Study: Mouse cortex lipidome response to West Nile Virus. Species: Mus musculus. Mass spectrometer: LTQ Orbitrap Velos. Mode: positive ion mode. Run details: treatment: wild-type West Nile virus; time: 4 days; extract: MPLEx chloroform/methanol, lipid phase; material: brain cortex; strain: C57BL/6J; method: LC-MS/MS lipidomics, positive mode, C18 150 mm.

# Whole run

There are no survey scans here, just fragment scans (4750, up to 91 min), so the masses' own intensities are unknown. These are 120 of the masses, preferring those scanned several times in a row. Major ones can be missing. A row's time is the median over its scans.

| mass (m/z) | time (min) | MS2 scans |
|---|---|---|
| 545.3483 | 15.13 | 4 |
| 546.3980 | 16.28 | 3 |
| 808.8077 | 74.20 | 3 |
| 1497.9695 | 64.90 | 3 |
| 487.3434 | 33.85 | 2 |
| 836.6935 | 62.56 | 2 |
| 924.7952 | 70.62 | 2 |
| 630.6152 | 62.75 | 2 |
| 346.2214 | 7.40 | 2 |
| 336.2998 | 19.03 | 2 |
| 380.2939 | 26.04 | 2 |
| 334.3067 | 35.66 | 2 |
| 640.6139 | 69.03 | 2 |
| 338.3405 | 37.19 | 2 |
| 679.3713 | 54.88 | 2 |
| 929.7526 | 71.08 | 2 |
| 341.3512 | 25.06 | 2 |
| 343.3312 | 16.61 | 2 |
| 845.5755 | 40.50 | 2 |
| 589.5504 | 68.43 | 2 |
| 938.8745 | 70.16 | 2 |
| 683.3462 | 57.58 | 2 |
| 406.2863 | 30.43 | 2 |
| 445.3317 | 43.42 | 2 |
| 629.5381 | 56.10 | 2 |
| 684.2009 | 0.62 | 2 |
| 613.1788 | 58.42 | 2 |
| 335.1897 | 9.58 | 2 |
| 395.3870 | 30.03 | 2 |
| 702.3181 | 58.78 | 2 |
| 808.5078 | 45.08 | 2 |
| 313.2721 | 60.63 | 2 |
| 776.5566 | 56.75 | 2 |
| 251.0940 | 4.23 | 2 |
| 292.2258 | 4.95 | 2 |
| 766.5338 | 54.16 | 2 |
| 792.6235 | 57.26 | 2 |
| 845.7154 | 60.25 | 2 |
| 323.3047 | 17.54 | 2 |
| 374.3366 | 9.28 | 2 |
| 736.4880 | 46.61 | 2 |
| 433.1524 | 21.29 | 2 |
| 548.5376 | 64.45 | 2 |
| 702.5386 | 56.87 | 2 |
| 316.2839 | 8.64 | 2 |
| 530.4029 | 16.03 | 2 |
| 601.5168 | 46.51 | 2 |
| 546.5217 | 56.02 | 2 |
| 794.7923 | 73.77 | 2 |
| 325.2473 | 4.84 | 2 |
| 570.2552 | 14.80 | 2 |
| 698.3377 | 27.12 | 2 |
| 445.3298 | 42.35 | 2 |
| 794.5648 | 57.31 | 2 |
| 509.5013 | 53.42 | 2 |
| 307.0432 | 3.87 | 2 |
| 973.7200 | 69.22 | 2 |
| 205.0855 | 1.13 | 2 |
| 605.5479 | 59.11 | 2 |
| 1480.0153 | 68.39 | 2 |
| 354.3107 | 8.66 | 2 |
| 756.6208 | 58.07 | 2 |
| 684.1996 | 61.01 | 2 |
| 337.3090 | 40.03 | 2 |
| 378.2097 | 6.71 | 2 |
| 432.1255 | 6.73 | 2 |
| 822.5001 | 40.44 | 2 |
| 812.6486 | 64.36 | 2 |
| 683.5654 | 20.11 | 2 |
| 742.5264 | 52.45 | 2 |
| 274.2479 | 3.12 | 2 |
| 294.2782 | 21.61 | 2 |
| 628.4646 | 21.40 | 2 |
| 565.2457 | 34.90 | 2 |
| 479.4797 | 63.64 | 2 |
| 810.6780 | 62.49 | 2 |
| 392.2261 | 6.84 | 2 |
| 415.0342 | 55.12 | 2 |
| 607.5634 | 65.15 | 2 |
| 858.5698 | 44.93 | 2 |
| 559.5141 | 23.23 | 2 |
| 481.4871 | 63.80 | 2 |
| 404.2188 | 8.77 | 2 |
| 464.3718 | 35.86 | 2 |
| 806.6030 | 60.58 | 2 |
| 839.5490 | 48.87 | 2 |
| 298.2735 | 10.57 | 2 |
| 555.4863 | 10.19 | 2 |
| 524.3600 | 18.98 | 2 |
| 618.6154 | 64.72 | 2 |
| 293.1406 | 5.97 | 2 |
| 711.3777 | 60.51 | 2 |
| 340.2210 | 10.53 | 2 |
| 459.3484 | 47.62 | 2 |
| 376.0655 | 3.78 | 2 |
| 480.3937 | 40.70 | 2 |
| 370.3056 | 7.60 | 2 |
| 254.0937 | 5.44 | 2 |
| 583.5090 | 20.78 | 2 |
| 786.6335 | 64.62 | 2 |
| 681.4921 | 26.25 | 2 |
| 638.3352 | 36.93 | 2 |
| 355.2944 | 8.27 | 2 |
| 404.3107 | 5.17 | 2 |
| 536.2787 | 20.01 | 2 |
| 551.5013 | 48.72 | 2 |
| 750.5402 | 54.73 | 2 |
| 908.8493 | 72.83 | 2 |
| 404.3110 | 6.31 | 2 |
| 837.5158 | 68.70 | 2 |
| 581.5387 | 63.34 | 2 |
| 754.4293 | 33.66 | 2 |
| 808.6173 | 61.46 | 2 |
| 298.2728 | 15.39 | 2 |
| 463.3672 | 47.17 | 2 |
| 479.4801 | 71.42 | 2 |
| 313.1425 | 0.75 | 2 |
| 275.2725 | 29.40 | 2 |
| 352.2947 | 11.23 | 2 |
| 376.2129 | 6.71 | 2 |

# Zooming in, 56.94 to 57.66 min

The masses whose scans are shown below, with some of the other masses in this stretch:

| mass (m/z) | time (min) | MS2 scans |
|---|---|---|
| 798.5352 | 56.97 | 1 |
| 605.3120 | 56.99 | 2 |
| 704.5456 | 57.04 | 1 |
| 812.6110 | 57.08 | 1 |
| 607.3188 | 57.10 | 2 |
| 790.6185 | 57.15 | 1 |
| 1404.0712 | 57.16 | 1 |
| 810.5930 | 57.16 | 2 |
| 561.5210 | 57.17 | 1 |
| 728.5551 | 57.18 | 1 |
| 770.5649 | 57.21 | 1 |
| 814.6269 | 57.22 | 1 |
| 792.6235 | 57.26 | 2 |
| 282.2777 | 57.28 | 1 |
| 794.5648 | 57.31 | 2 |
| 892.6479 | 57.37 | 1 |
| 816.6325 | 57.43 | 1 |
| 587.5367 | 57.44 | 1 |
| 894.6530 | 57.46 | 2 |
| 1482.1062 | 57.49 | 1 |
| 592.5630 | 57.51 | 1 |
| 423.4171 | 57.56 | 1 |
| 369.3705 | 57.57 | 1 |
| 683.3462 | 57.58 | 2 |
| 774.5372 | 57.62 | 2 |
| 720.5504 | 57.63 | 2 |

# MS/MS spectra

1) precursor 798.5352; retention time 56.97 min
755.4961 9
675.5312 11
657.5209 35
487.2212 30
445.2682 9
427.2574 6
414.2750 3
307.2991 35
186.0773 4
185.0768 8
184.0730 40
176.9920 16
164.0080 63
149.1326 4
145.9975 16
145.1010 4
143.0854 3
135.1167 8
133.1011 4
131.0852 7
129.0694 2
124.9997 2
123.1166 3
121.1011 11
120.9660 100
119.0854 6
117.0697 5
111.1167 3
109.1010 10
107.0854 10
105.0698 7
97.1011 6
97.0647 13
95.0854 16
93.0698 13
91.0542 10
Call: The ion is C45H78NNaO7P+.
Annotated peaks:
91.0542 C7H7+
93.0698 C7H9+
95.0854 C7H11+
97.0647 C6H9O+
97.1011 C7H13+
105.0698 C8H9+
107.0854 C8H11+
109.1010 C8H13+
117.0697 C9H9+
119.0854 C9H11+
121.1011 C9H13+
131.0852 C10H11+
133.1011 C10H13+
135.1167 C10H15+
145.9975 C2H6NNaO3P+
164.0080 C2H8NNaO4P+
176.9920 C3H7NaO5P+
307.2991 C21H39O+
427.2574 C21H41NaO5P+
445.2682 C21H43NaO6P+
487.2212 C25H37NaO6P+
755.4961 C43H73NaO7P+

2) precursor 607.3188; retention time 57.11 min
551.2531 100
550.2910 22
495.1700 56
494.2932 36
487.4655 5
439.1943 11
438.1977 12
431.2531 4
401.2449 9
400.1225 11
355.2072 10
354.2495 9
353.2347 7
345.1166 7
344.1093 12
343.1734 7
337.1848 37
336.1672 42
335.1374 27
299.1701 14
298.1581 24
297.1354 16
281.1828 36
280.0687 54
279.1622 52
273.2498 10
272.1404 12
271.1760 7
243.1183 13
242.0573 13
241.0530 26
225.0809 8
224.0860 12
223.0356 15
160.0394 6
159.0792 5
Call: Tentative composition C33H51O6P2+. The selected precursor is its M+2 isotope peak.

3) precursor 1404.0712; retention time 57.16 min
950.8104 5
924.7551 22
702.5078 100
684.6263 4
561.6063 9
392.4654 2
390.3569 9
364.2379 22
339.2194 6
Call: The ion is C78H153N2O14P2+. Another ion of the same compound would help confirm this. Some main peaks are unassigned, so the spectrum may be mixed.

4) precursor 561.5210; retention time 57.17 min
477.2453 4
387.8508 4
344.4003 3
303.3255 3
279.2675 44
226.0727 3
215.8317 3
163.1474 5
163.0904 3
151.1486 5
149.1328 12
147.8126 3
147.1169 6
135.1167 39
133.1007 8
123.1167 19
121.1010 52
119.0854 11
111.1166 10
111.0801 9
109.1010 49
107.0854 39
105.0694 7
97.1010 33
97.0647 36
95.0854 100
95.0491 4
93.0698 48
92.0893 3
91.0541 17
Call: Likely formula C37H68O3 ([M+H]+, ion C37H69O3+).
Annotated peaks:
91.0541 C7H7+
93.0698 C7H9+
95.0491 C6H7O+
95.0854 C7H11+
97.0647 C6H9O+
97.1010 C7H13+
105.0694 C8H9+
107.0854 C8H11+
109.1010 C8H13+
111.0801 C7H11O+
111.1166 C8H15+
119.0854 C9H11+
121.1010 C9H13+
123.1167 C9H15+
133.1007 C10H13+
135.1167 C10H15+
147.1169 C11H15+
149.1328 C11H17+
151.1486 C11H19+
163.1474 C12H19+
279.2675 C19H35O+

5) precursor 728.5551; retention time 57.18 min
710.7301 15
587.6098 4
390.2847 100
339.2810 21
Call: Tentative composition C41H79NO7P+.

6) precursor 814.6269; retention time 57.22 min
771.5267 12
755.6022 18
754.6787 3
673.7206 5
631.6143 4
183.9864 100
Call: Tentative composition C46H89NO8P+. A better scan would help confirm this.

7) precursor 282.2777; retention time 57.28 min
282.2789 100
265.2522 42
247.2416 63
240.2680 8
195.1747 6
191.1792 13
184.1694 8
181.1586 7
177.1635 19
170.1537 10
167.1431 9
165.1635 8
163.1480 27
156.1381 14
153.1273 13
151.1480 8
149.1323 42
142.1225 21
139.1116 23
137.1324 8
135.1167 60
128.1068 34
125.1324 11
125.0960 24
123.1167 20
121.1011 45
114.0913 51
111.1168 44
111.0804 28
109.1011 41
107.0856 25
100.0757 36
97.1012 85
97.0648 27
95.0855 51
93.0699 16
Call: A weak lead: FA 18:1 amide, C18H35NO, [M+H]+.
Annotated peaks:
93.0699 C7H9+
95.0855 C7H11+
97.0648 C6H9O+
97.1012 C7H13+
100.0757 C5H10NO+
107.0856 C8H11+
109.1011 C8H13+
111.0804 C7H11O+
111.1168 C8H15+
114.0913 C6H12NO+
121.1011 C9H13+
123.1167 C9H15+
125.0960 C8H13O+
125.1324 C9H17+
128.1068 C7H14NO+
135.1167 C10H15+
137.1324 C10H17+
139.1116 C9H15O+
142.1225 C8H16NO+
149.1323 C11H17+
151.1480 C11H19+
153.1273 C10H17O+
156.1381 C9H18NO+
165.1635 C12H21+
167.1431 C11H19O+
170.1537 C10H20NO+
181.1586 C12H21O+
184.1694 C11H22NO+
195.1747 C13H23O+
240.2680 C16H34N+
247.2416 C18H31+
265.2522 C18H33O+
282.2789 precursor

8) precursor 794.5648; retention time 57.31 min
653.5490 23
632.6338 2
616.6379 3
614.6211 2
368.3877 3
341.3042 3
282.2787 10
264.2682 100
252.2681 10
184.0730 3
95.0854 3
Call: Likely the lipid PE 40:5 (C45H80NO8P, [M+H]+).
Annotated peaks:
252.2681 C17H34N+
264.2682 C18H34N+
282.2787 C18H36NO+
653.5490 C43H73O4+

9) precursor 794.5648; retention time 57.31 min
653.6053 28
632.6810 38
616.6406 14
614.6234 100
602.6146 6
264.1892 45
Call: Tentative composition C45H81NO8P+. A better scan would help confirm this.

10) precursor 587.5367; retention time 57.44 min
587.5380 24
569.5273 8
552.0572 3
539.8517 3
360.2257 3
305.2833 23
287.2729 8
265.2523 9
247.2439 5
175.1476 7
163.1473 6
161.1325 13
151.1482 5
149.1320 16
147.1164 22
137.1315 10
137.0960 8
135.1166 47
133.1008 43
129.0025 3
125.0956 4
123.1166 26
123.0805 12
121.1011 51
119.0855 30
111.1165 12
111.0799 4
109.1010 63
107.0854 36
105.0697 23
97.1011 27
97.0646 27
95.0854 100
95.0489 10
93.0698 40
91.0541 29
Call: Tentative composition C39H71O3+.
Annotated peaks:
91.0541 C7H7+
93.0698 C7H9+
95.0489 C6H7O+
95.0854 C7H11+
97.0646 C6H9O+
97.1011 C7H13+
105.0697 C8H9+
107.0854 C8H11+
109.1010 C8H13+
111.1165 C8H15+
119.0855 C9H11+
121.1011 C9H13+
123.0805 C8H11O+
123.1166 C9H15+
125.0956 C8H13O+
133.1008 C10H13+
135.1166 C10H15+
137.0960 C9H13O+
137.1315 C10H17+
147.1164 C11H15+
149.1320 C11H17+
151.1482 C11H19+
161.1325 C12H17+
163.1473 C12H19+
175.1476 C13H19+
265.2523 C18H33O+
287.2729 C21H35+
305.2833 C21H37O+
569.5273 C39H69O2+
587.5380 precursor

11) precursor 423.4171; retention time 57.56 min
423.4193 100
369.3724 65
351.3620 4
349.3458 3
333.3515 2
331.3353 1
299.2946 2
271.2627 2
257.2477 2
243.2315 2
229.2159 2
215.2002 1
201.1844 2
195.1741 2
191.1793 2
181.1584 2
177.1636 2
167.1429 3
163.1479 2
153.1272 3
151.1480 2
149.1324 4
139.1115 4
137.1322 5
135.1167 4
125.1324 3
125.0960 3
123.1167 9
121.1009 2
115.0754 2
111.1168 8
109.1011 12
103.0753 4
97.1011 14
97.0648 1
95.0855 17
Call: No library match. Ranked ion formulas (unconfirmed): C28H55O2+, score 0.85. Assuming C28H55O2+: assigned ions: 369.3724 C24H49O2+, 351.3620 C24H47O+, 167.1429 C11H19O+, 153.1272 C10H17O+, 149.1324 C11H17+, 139.1115 C9H15O+, 137.1322 C10H17+, 135.1167 C10H15+, 125.1324 C9H17+, 125.0960 C8H13O+, 123.1167 C9H15+, 111.1168 C8H15+, 109.1011 C8H13+, 103.0753 C5H11O2+, 97.1011 C7H13+, 95.0855 C7H11+.

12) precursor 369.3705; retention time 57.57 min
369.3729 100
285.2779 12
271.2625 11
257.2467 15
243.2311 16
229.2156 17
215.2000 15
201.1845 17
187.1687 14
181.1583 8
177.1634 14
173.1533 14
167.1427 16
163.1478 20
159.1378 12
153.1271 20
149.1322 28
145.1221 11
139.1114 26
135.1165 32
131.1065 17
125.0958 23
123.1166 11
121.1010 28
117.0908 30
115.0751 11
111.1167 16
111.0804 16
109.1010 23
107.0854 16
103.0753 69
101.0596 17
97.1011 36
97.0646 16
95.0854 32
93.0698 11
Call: Tentative composition C24H49O2+. Likely class: Fatty Acyls.
Annotated peaks:
93.0698 C7H9+
95.0854 C7H11+
97.0646 C6H9O+
97.1011 C7H13+
101.0596 C5H9O2+
103.0753 C5H11O2+
107.0854 C8H11+
109.1010 C8H13+
111.0804 C7H11O+
111.1167 C8H15+
115.0751 C6H11O2+
117.0908 C6H13O2+
121.1010 C9H13+
123.1166 C9H15+
125.0958 C8H13O+
131.1065 C7H15O2+
135.1165 C10H15+
139.1114 C9H15O+
145.1221 C8H17O2+
149.1322 C11H17+
153.1271 C10H17O+
159.1378 C9H19O2+
163.1478 C12H19+
167.1427 C11H19O+
173.1533 C10H21O2+
177.1634 C13H21+
181.1583 C12H21O+
187.1687 C11H23O2+
201.1845 C12H25O2+
215.2000 C13H27O2+
229.2156 C14H29O2+
243.2311 C15H31O2+
257.2467 C16H33O2+
271.2625 C17H35O2+
285.2779 C18H37O2+
369.3729 precursor

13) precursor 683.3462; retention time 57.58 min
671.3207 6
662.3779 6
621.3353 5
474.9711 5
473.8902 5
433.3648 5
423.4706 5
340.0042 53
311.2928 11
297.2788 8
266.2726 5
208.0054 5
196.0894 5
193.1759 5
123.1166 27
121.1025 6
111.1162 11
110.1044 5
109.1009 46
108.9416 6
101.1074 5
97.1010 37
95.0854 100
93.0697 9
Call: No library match. No formula scored well. Fragments with one fitting formula: 123.1166 C9H15+, 111.1162 C8H15+, 109.1009 C8H13+, 101.1074 C5H13N2+, 97.1010 C7H13+, 95.0854 C7H11+, 93.0697 C7H9+.

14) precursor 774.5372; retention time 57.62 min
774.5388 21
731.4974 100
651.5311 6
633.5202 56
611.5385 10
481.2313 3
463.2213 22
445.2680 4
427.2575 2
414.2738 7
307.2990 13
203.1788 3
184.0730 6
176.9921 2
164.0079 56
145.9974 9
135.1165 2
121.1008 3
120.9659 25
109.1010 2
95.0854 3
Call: Tentative composition C43H78NNaO7P+. A better scan would help confirm this.
Annotated peaks:
145.9974 C2H6NNaO3P+
164.0079 C2H8NNaO4P+
307.2990 C21H39O+
414.2738 C20H42NNaO4P+
463.2213 C23H37NaO6P+
633.5202 C41H70NaO3+
731.4974 C41H73NaO7P+
774.5388 precursor

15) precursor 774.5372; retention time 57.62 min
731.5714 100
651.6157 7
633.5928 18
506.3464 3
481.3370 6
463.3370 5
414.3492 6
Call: Tentative composition C43H78NNaO7P+. A better scan would help confirm this.

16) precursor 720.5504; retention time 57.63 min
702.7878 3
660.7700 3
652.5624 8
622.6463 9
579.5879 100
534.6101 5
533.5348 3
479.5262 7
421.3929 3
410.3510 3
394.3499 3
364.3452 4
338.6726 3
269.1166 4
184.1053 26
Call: Tentative composition C39H79NO8P+.

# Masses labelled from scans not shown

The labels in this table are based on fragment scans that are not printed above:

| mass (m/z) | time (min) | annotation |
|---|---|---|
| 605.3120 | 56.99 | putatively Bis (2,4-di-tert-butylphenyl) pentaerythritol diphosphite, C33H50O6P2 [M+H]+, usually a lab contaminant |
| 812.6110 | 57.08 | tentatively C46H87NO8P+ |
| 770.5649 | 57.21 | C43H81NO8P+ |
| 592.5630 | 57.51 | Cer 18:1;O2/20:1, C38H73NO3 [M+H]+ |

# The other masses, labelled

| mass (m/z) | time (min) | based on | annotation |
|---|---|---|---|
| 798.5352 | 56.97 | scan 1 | C45H78NNaO7P+ |
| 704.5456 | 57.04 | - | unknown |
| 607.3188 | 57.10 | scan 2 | perhaps an isotope peak of C33H51O6P2+ |
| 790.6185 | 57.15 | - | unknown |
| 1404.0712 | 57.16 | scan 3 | probably C78H153N2O14P2+ (the spectrum may be mixed) |
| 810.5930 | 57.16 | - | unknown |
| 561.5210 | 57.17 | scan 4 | probably C37H68O3 [M+H]+ |
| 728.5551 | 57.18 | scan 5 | tentatively C41H79NO7P+ |
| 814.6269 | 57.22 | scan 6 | tentatively C46H89NO8P+ |
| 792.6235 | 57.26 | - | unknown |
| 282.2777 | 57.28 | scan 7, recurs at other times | tentatively FA 18:1 amide, C18H35NO [M+H]+, usually a lab contaminant (perhaps background, or a peak's tail) |
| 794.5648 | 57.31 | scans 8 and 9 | likely PE 40:5, C45H80NO8P [M+H]+ |
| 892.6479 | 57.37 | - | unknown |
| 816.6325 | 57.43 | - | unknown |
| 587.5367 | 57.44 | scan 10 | tentatively C39H71O3+ |
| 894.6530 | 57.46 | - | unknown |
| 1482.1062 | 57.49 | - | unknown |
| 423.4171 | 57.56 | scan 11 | unknown |
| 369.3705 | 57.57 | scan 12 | tentatively C24H49O2+ |
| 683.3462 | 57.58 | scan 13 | unknown |
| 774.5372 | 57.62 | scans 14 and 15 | tentatively C43H78NNaO7P+ |
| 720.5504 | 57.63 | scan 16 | tentatively C39H79NO8P+ |